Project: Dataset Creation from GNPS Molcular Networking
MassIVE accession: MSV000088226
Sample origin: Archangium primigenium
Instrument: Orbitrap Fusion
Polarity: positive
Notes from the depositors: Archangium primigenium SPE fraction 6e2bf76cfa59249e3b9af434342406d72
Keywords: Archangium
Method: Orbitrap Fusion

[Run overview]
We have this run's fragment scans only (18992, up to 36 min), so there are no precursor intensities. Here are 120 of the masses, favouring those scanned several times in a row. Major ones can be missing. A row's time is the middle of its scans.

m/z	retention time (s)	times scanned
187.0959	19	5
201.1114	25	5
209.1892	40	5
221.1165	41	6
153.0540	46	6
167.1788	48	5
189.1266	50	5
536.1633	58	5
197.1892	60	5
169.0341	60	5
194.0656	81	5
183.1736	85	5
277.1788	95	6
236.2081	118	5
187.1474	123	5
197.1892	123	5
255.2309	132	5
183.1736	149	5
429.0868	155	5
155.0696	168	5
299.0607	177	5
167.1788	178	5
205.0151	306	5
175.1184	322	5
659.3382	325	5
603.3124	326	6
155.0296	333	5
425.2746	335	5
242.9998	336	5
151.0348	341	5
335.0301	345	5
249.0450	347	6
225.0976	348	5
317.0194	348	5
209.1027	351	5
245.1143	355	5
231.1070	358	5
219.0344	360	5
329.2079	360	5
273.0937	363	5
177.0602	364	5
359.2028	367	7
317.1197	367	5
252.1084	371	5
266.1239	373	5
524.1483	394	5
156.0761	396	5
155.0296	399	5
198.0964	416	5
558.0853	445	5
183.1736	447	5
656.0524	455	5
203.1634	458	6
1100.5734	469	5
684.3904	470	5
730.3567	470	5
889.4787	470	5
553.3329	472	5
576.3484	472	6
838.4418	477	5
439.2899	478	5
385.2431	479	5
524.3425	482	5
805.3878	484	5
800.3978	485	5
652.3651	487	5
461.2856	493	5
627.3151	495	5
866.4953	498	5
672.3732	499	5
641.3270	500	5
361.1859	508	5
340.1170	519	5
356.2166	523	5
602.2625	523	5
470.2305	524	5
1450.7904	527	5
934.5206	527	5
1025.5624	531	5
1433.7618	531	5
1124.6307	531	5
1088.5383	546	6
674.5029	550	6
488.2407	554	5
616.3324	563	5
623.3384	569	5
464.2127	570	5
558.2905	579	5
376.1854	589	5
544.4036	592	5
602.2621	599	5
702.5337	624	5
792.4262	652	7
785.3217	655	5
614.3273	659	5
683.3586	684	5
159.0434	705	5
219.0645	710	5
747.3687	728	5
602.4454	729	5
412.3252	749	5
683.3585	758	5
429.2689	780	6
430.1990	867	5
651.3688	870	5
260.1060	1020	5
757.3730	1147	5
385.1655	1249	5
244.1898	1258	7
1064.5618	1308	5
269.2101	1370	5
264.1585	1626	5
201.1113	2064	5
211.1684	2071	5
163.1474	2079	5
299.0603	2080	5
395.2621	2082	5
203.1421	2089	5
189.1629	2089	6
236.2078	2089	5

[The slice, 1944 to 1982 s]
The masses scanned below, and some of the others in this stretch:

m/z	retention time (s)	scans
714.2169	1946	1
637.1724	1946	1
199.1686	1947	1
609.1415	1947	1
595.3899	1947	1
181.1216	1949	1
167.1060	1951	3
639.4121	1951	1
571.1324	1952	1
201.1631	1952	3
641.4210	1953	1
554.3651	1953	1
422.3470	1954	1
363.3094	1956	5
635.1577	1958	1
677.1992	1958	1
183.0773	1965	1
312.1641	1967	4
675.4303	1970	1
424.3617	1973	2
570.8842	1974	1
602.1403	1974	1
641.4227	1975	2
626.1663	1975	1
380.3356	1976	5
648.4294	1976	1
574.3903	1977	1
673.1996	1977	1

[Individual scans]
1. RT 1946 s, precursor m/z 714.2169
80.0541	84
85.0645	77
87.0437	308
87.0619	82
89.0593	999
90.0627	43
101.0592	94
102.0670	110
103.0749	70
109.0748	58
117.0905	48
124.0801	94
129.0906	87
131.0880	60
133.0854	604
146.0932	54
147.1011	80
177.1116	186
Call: By mass alone: 147.1011 C7H15O3+, 133.0854 C6H13O3+, 129.0906 C7H13O2+, 103.0749 C5H11O2+, 101.0592 C5H9O2+, 89.0593 C4H9O2+, 87.0437 C4H7O2+, 85.0645 C5H9O+. Often a marker: 133.0854 (polyethylene glycol unit), 89.0593 (polyethylene glycol unit); isomers are possible. Ranked ion formulas (unconfirmed): C38H36NO13+ 0.12. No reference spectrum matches.

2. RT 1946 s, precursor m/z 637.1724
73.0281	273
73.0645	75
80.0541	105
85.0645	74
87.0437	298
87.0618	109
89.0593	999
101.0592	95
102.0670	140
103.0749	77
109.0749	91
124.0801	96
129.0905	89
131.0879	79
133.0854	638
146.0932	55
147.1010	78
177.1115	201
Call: Tentative composition C29H33O16+. This spectrum alone may not be enough to confirm it. Estimated probability 0.55.
Fragment ions: 73.0281 C3H5O2+ | 73.0645 C4H9O+ | 85.0645 C5H9O+ | 87.0437 C4H7O2+ | 89.0593 C4H9O2+ | 101.0592 C5H9O2+ | 103.0749 C5H11O2+ | 129.0905 C7H13O2+ | 133.0854 C6H13O3+ | 147.1010 C7H15O3+ | 177.1115 C8H17O4+
Candidates for C29H32O16 [M+H]+, with the chance of each: 24% Germanasim E, COc1c2c(cc3occ(-c4ccc(OC5OC(COC6OC(CO)C(O)C(O)C6O)C(O)C(O)C5O)cc4)c(=O)c13)OCO2 | 76% none of these

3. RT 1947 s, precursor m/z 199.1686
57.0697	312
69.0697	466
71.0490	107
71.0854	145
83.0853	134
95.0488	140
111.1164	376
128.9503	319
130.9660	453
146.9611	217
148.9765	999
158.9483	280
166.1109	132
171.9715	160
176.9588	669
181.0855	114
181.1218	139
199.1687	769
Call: C12H23O2+; most likely C12H22O2 as [M+H]+. No structure assigned. Some main peaks are unassigned, so the spectrum may be mixed.

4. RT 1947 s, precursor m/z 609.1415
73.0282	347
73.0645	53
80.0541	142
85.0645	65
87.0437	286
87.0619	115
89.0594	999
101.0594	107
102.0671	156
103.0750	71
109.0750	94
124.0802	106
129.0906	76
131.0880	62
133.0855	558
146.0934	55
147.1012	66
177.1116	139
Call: Ranked ion formulas (unconfirmed): C27H29O16+ 0.52. The first would be C27H28O16 as [M+H]+. If C27H29O16+: peaks explained: 177.1116 C8H17O4+, 147.1012 C7H15O3+, 133.0855 C6H13O3+, 129.0906 C7H13O2+, 103.0750 C5H11O2+, 101.0594 C5H9O2+, 89.0594 C4H9O2+, 87.0437 C4H7O2+, 85.0645 C5H9O+, 73.0645 C4H9O+, 73.0282 C3H5O2+. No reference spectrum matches.

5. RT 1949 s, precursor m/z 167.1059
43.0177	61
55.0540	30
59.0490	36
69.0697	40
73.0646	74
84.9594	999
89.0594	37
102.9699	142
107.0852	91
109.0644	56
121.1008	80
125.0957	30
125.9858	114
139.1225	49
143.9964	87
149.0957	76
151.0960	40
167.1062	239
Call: C10H15O2+; most likely C10H14O2 as [M+H]+. No structure assigned. Some main peaks are unassigned, so the spectrum may be mixed.

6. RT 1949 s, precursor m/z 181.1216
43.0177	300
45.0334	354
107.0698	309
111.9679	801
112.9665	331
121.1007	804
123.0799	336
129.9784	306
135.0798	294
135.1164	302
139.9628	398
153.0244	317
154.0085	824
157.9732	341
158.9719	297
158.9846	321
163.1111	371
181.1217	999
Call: C11H17O2+; most likely C11H16O2 as [M+H]+. No structure assigned.

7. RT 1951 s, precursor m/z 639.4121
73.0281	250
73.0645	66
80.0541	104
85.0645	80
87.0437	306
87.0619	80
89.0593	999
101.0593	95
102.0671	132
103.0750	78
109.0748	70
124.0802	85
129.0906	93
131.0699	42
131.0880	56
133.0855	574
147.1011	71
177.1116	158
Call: By mass alone: 147.1011 C7H15O3+, 133.0855 C6H13O3+, 129.0906 C7H13O2+, 103.0750 C5H11O2+, 101.0593 C5H9O2+, 89.0593 C4H9O2+, 87.0437 C4H7O2+, 85.0645 C5H9O+, 73.0645 C4H9O+, 73.0281 C3H5O2+. Often a marker: 133.0855 (polyethylene glycol unit), 89.0593 (polyethylene glycol unit); isomers are possible. No formula scored well. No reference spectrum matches.

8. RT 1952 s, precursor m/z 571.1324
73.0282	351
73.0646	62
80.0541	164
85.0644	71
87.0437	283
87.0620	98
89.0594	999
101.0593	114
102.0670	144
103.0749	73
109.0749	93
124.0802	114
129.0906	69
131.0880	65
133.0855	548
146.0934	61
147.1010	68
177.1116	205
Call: By mass alone: 147.1010 C7H15O3+, 133.0855 C6H13O3+, 129.0906 C7H13O2+, 103.0749 C5H11O2+, 101.0593 C5H9O2+, 89.0594 C4H9O2+, 87.0437 C4H7O2+, 85.0644 C5H9O+, 73.0646 C4H9O+, 73.0282 C3H5O2+. Often a marker: 133.0855 (polyethylene glycol unit), 89.0594 (polyethylene glycol unit); isomers are possible. Ranked ion formulas (unconfirmed): C17H31O21+ 0.36; C30H23N2O10+ 0.09. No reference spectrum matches.

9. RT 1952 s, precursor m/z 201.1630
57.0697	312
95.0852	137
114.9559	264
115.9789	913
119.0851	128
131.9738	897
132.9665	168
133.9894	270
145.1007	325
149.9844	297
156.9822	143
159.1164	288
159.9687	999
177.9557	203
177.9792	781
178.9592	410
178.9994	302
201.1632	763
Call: Tentative composition C15H21+. Some main peaks are unassigned, so the spectrum may be mixed.

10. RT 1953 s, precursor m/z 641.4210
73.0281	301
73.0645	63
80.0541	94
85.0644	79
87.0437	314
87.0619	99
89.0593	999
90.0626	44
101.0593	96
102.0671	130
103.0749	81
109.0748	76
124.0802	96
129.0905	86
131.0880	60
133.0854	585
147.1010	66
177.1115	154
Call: By mass alone: 147.1010 C7H15O3+, 133.0854 C6H13O3+, 129.0905 C7H13O2+, 103.0749 C5H11O2+, 101.0593 C5H9O2+, 89.0593 C4H9O2+, 87.0437 C4H7O2+, 85.0644 C5H9O+, 73.0645 C4H9O+, 73.0281 C3H5O2+. Often a marker: 133.0854 (polyethylene glycol unit), 89.0593 (polyethylene glycol unit); isomers are possible. Ranked ion formulas (unconfirmed): C33H62NaO10+ 0.14. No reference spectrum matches.

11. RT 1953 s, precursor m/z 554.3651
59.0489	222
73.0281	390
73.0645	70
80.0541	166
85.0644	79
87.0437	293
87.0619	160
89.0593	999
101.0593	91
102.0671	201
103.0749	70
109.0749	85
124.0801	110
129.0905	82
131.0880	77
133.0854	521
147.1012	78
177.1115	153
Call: Tentative composition C30H52NO8+. Estimated probability 0.53.
Fragment ions: 59.0489 C3H7O+ | 73.0281 C3H5O2+ | 73.0645 C4H9O+ | 85.0644 C5H9O+ | 87.0437 C4H7O2+ | 101.0593 C5H9O2+ | 103.0749 C5H11O2+ | 129.0905 C7H13O2+ | 147.1012 C7H15O3+

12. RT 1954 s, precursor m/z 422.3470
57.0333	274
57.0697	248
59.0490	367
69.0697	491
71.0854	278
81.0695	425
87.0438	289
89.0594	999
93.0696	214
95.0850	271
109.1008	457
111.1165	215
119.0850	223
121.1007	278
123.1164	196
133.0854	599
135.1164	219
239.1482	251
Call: By mass alone: 135.1164 C10H15+, 133.0854 C6H13O3+, 123.1164 C9H15+, 121.1007 C9H13+, 119.0850 C9H11+, 111.1165 C8H15+, 109.1008 C8H13+, 95.0850 C7H11+, 93.0696 C7H9+, 89.0594 C4H9O2+, 87.0438 C4H7O2+, 81.0695 C6H9+, 71.0854 C5H11+, 69.0697 C5H9+, 59.0490 C3H7O+, 57.0697 C4H9+, 57.0333 C3H5O+. Often a marker: 133.0854 (polyethylene glycol unit), 89.0594 (polyethylene glycol unit); isomers are possible. Ranked ion formulas (unconfirmed): C22H48NO6+ 0.36. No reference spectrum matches.

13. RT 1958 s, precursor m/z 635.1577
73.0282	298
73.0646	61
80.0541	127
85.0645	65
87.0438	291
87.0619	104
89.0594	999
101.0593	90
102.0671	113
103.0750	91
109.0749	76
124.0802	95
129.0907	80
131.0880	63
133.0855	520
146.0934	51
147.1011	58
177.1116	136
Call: Ranked ion formulas (unconfirmed): C29H31O16+ 0.88. The first would be C29H30O16 as [M+H]+. If C29H31O16+: fragment formulas: 177.1116 C8H17O4+, 147.1011 C7H15O3+, 133.0855 C6H13O3+, 129.0907 C7H13O2+, 103.0750 C5H11O2+, 101.0593 C5H9O2+, 89.0594 C4H9O2+, 87.0438 C4H7O2+, 85.0645 C5H9O+, 73.0646 C4H9O+, 73.0282 C3H5O2+. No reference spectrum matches.

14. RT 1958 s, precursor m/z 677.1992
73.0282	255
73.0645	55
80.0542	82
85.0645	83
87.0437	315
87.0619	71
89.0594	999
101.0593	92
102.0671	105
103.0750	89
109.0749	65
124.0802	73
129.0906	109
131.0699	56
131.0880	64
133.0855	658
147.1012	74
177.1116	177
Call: Ranked ion formulas (unconfirmed): C39H33O11+ 0.59. The first would be C39H32O11 as [M+H]+. If C39H33O11+: fragments: 147.1012 C7H15O3+, 131.0699 C6H11O3+, 129.0906 C7H13O2+, 103.0750 C5H11O2+, 101.0593 C5H9O2+, 87.0437 C4H7O2+, 85.0645 C5H9O+, 73.0645 C4H9O+, 73.0282 C3H5O2+. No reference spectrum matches.

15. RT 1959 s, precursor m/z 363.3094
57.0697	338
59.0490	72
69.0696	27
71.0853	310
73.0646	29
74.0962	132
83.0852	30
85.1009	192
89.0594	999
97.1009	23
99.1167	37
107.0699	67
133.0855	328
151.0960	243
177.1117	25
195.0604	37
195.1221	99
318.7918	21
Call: Tentatively 2-[2-[2-[2-(5-methylundecoxy)ethoxy]ethoxy]ethoxy]ethanol, CCCCCCC(C)CCCCOCCOCCOCCOCCO or a related isomer (C20H42O5, [M+H]+). Estimated probability 0.52. Class: Organooxygen compounds.
Fragment ions: 57.0697 C4H9+ | 59.0490 C3H7O+ | 71.0853 C5H11+ | 85.1009 C6H13+ | 107.0699 C4H11O3+ | 151.0960 C6H15O4+ | 195.1221 C8H19O5+

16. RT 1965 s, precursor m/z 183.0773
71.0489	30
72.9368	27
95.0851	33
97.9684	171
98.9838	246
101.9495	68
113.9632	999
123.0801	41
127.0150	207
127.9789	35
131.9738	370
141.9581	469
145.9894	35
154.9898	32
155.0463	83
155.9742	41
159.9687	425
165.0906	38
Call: Tentative composition C6H16O4P+. Some main peaks are unassigned, so the spectrum may be mixed.

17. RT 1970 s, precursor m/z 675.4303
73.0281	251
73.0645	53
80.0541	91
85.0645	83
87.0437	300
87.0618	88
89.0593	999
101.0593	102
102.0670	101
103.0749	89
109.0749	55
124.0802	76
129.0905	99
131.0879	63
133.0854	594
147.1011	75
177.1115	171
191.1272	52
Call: By mass alone: 147.1011 C7H15O3+, 133.0854 C6H13O3+, 129.0905 C7H13O2+, 103.0749 C5H11O2+, 101.0593 C5H9O2+, 89.0593 C4H9O2+, 87.0437 C4H7O2+, 85.0645 C5H9O+, 73.0645 C4H9O+, 73.0281 C3H5O2+. Often a marker: 133.0854 (polyethylene glycol unit), 89.0593 (polyethylene glycol unit); isomers are possible. Ranked ion formulas (unconfirmed): C35H63O12+ 0.17; C36H59N4O8+ 0.16. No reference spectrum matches.

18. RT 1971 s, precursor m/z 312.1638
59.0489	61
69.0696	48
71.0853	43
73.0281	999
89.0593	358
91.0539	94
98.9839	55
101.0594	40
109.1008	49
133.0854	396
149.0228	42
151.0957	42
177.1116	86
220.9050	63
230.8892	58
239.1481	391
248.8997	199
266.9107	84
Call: C12H26NO8+; most likely C12H22O8 as [M+NH4]+. No structure assigned. Estimated probability 0.77.
Fragment ions: 59.0489 C3H7O+ | 69.0696 C5H9+ | 71.0853 C5H11+ | 73.0281 C3H5O2+ | 89.0593 C4H9O2+ | 91.0539 C7H7+ | 109.1008 C8H13+ | 133.0854 C6H13O3+ | 149.0228 C8H5O3+ | 151.0957 C6H15O4+ | 177.1116 C8H17O4+ | 239.1481 C10H23O6+ (loss of C2H3NO2)
Candidates for C12H22O8 [M+NH4]+, with the chance of each: 14% O=COCCOCCOCCOCCOCCOC=O (in silico) | 7% O=C(O)CCOCCOCCOCCOCCC(=O)O | 79% none of these

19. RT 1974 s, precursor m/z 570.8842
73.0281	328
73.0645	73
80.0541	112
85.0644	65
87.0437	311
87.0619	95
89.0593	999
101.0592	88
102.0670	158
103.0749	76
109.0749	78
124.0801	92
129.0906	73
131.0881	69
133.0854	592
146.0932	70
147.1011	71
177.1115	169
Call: By mass alone: 147.1011 C7H15O3+, 133.0854 C6H13O3+, 129.0906 C7H13O2+, 103.0749 C5H11O2+, 101.0592 C5H9O2+, 89.0593 C4H9O2+, 87.0437 C4H7O2+, 85.0644 C5H9O+, 73.0645 C4H9O+, 73.0281 C3H5O2+. Often a marker: 133.0854 (polyethylene glycol unit), 89.0593 (polyethylene glycol unit); isomers are possible. No formula scored well. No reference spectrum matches.

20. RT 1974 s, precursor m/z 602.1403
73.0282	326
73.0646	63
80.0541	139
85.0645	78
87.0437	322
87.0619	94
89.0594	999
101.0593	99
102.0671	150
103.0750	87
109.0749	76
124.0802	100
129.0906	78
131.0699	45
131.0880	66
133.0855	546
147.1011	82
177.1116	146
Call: By mass alone: 147.1011 C7H15O3+, 133.0855 C6H13O3+, 129.0906 C7H13O2+, 103.0750 C5H11O2+, 101.0593 C5H9O2+, 89.0594 C4H9O2+, 87.0437 C4H7O2+, 85.0645 C5H9O+, 73.0646 C4H9O+, 73.0282 C3H5O2+. Often a marker: 133.0855 (polyethylene glycol unit), 89.0594 (polyethylene glycol unit); isomers are possible. Ranked ion formulas (unconfirmed): C33H25NNaO9+ 0.10. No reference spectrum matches.

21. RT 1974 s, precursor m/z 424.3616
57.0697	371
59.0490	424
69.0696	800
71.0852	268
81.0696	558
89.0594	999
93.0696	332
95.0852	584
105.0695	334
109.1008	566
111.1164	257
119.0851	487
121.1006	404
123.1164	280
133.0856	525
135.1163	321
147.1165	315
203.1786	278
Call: Likely Laureth-5, CCCCCCCCCCCCOCCOCCOCCOCCOCCO or a close isomer (C22H46O6, [M+NH4]+). Estimated probability 0.75.
Fragment ions: 57.0697 C4H9+ | 59.0490 C3H7O+ | 69.0696 C5H9+ | 71.0852 C5H11+ | 81.0696 C6H9+ | 93.0696 C7H9+ | 95.0852 C7H11+ | 105.0695 C8H9+ | 109.1008 C8H13+ | 111.1164 C8H15+ | 119.0851 C9H11+ | 121.1006 C9H13+ | 123.1164 C9H15+ | 135.1163 C10H15+ | 147.1165 C11H15+ | 203.1786 C15H23+
Candidates for C22H46O6 [M+NH4]+, with the chance of each: 26% Laureth-5, CCCCCCCCCCCCOCCOCCOCCOCCOCCO | 3% CCCCCCC(C)CCCCOCCOCCOCCOCCOCCO | 3% CCCCCCCCC(C)CCOCCOCCOCCOCCOCCO | 68% none of these

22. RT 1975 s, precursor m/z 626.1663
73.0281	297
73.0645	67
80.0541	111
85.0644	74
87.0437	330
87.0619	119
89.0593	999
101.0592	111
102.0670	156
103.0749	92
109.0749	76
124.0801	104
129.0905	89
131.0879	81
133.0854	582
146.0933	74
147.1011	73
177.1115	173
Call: By mass alone: 147.1011 C7H15O3+, 133.0854 C6H13O3+, 129.0905 C7H13O2+, 103.0749 C5H11O2+, 101.0592 C5H9O2+, 89.0593 C4H9O2+, 87.0437 C4H7O2+, 85.0644 C5H9O+, 73.0645 C4H9O+, 73.0281 C3H5O2+. Often a marker: 133.0854 (polyethylene glycol unit), 89.0593 (polyethylene glycol unit); isomers are possible. Ranked ion formulas (unconfirmed): C31H32NO11S+ 0.45. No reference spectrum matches.

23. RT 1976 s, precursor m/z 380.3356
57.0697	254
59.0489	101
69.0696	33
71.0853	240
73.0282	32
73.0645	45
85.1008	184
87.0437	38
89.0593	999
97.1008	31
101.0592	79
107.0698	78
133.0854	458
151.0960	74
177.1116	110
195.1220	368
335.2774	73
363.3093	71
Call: Likely 3,6,9,12-Tetraoxatetracosan-1-ol, CCCCCCCCCCCCOCCOCCOCCOCCO or a close isomer (C20H42O5, [M+NH4]+). Estimated probability 0.79. Class: Organooxygen compounds.
Fragment ions: 57.0697 C4H9+ | 59.0489 C3H7O+ | 71.0853 C5H11+ | 73.0645 C4H9O+ | 85.1008 C6H13+ | 101.0592 C5H9O2+ | 107.0698 C4H11O3+ | 151.0960 C6H15O4+ | 195.1220 C8H19O5+ | 335.2774 C18H39O5+ (loss of C2H7N) | 363.3093 C20H43O5+ (loss of NH3)

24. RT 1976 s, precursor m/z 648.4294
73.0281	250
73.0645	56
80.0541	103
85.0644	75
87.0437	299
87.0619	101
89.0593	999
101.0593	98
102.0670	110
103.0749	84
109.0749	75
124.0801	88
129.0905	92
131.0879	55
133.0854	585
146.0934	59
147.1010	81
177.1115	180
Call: Tentative composition C33H62NO11+. This spectrum alone may not be enough to confirm it. Estimated probability 0.73.
Fragment ions: 73.0281 C3H5O2+ | 73.0645 C4H9O+ | 85.0644 C5H9O+ | 87.0437 C4H7O2+ | 89.0593 C4H9O2+ | 101.0593 C5H9O2+ | 103.0749 C5H11O2+ | 129.0905 C7H13O2+ | 133.0854 C6H13O3+ | 147.1010 C7H15O3+ | 177.1115 C8H17O4+

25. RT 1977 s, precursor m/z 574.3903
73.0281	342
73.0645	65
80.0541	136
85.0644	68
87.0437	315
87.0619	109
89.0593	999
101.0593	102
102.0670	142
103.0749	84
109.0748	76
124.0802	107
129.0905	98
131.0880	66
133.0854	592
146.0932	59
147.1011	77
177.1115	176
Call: By mass alone: 147.1011 C7H15O3+, 133.0854 C6H13O3+, 129.0905 C7H13O2+, 103.0749 C5H11O2+, 101.0593 C5H9O2+, 89.0593 C4H9O2+, 87.0437 C4H7O2+, 85.0644 C5H9O+, 73.0645 C4H9O+, 73.0281 C3H5O2+. Often a marker: 133.0854 (polyethylene glycol unit), 89.0593 (polyethylene glycol unit); isomers are possible. Ranked ion formulas (unconfirmed): C28H57NNaO9+ 0.12. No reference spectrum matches.

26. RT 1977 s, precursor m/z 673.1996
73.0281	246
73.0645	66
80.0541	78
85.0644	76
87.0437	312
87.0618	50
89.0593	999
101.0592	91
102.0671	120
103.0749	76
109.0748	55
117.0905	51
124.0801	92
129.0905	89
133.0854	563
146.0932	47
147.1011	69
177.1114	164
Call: By mass alone: 147.1011 C7H15O3+, 133.0854 C6H13O3+, 129.0905 C7H13O2+, 117.0905 C6H13O2+, 103.0749 C5H11O2+, 101.0592 C5H9O2+, 89.0593 C4H9O2+, 87.0437 C4H7O2+, 85.0644 C5H9O+, 73.0645 C4H9O+, 73.0281 C3H5O2+. Often a marker: 133.0854 (polyethylene glycol unit), 89.0593 (polyethylene glycol unit); isomers are possible. Ranked ion formulas (unconfirmed): C22H41O23+ 0.23. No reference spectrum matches.

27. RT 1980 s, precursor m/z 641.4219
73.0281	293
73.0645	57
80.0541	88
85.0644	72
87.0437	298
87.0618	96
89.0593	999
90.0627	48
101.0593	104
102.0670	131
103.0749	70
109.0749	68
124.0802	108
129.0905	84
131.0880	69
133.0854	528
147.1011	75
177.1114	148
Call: By mass alone: 147.1011 C7H15O3+, 133.0854 C6H13O3+, 129.0905 C7H13O2+, 103.0749 C5H11O2+, 101.0593 C5H9O2+, 89.0593 C4H9O2+, 87.0437 C4H7O2+, 85.0644 C5H9O+, 73.0645 C4H9O+, 73.0281 C3H5O2+. Often a marker: 133.0854 (polyethylene glycol unit), 89.0593 (polyethylene glycol unit); isomers are possible. Ranked ion formulas (unconfirmed): C35H61O10+ 0.14. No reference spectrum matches.

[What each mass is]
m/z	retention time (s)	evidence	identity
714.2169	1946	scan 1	unknown
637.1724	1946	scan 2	tentatively C29H33O16+
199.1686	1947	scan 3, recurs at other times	probably C12H22O2 [M+H]+ (the spectrum may be mixed) (perhaps background, or a peak's tail)
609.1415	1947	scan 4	unknown
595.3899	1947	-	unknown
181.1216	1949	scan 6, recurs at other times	probably C11H16O2 [M+H]+ (perhaps background, or a peak's tail)
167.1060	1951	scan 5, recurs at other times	probably C10H14O2 [M+H]+ (the spectrum may be mixed) (perhaps background, or a peak's tail)
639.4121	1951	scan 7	unknown
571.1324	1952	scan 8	unknown
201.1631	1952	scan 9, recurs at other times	tentatively C15H21+ (the spectrum may be mixed) (perhaps background, or a peak's tail)
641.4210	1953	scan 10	unknown
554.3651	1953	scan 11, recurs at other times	tentatively C30H52NO8+ (perhaps background, or a peak's tail)
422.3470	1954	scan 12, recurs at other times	unknown (perhaps background, or a peak's tail)
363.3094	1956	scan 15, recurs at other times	tentatively 2-[2-[2-[2-(5-methylundecoxy)ethoxy]ethoxy]ethoxy]ethanol or an isomer, C20H42O5 [M+H]+, usually a lab contaminant (perhaps background, or a peak's tail)
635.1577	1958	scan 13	unknown
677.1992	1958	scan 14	unknown
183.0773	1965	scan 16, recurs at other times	tentatively C6H16O4P+ (the spectrum may be mixed) (perhaps background, or a peak's tail)
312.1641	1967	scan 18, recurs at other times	probably C12H22O8 [M+NH4]+ (perhaps background, or a peak's tail)
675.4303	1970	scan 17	unknown
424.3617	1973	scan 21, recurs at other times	likely Laureth-5 or an isomer, C22H46O6 [M+NH4]+, usually a lab contaminant (perhaps background, or a peak's tail)
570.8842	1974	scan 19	unknown
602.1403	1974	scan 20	unknown
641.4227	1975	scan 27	unknown
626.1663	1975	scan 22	unknown
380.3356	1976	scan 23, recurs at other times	likely 3,6,9,12-Tetraoxatetracosan-1-ol or an isomer, C20H42O5 [M+NH4]+, usually a lab contaminant (perhaps background, or a peak's tail)
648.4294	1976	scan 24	tentatively C33H62NO11+
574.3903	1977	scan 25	unknown
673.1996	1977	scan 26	unknown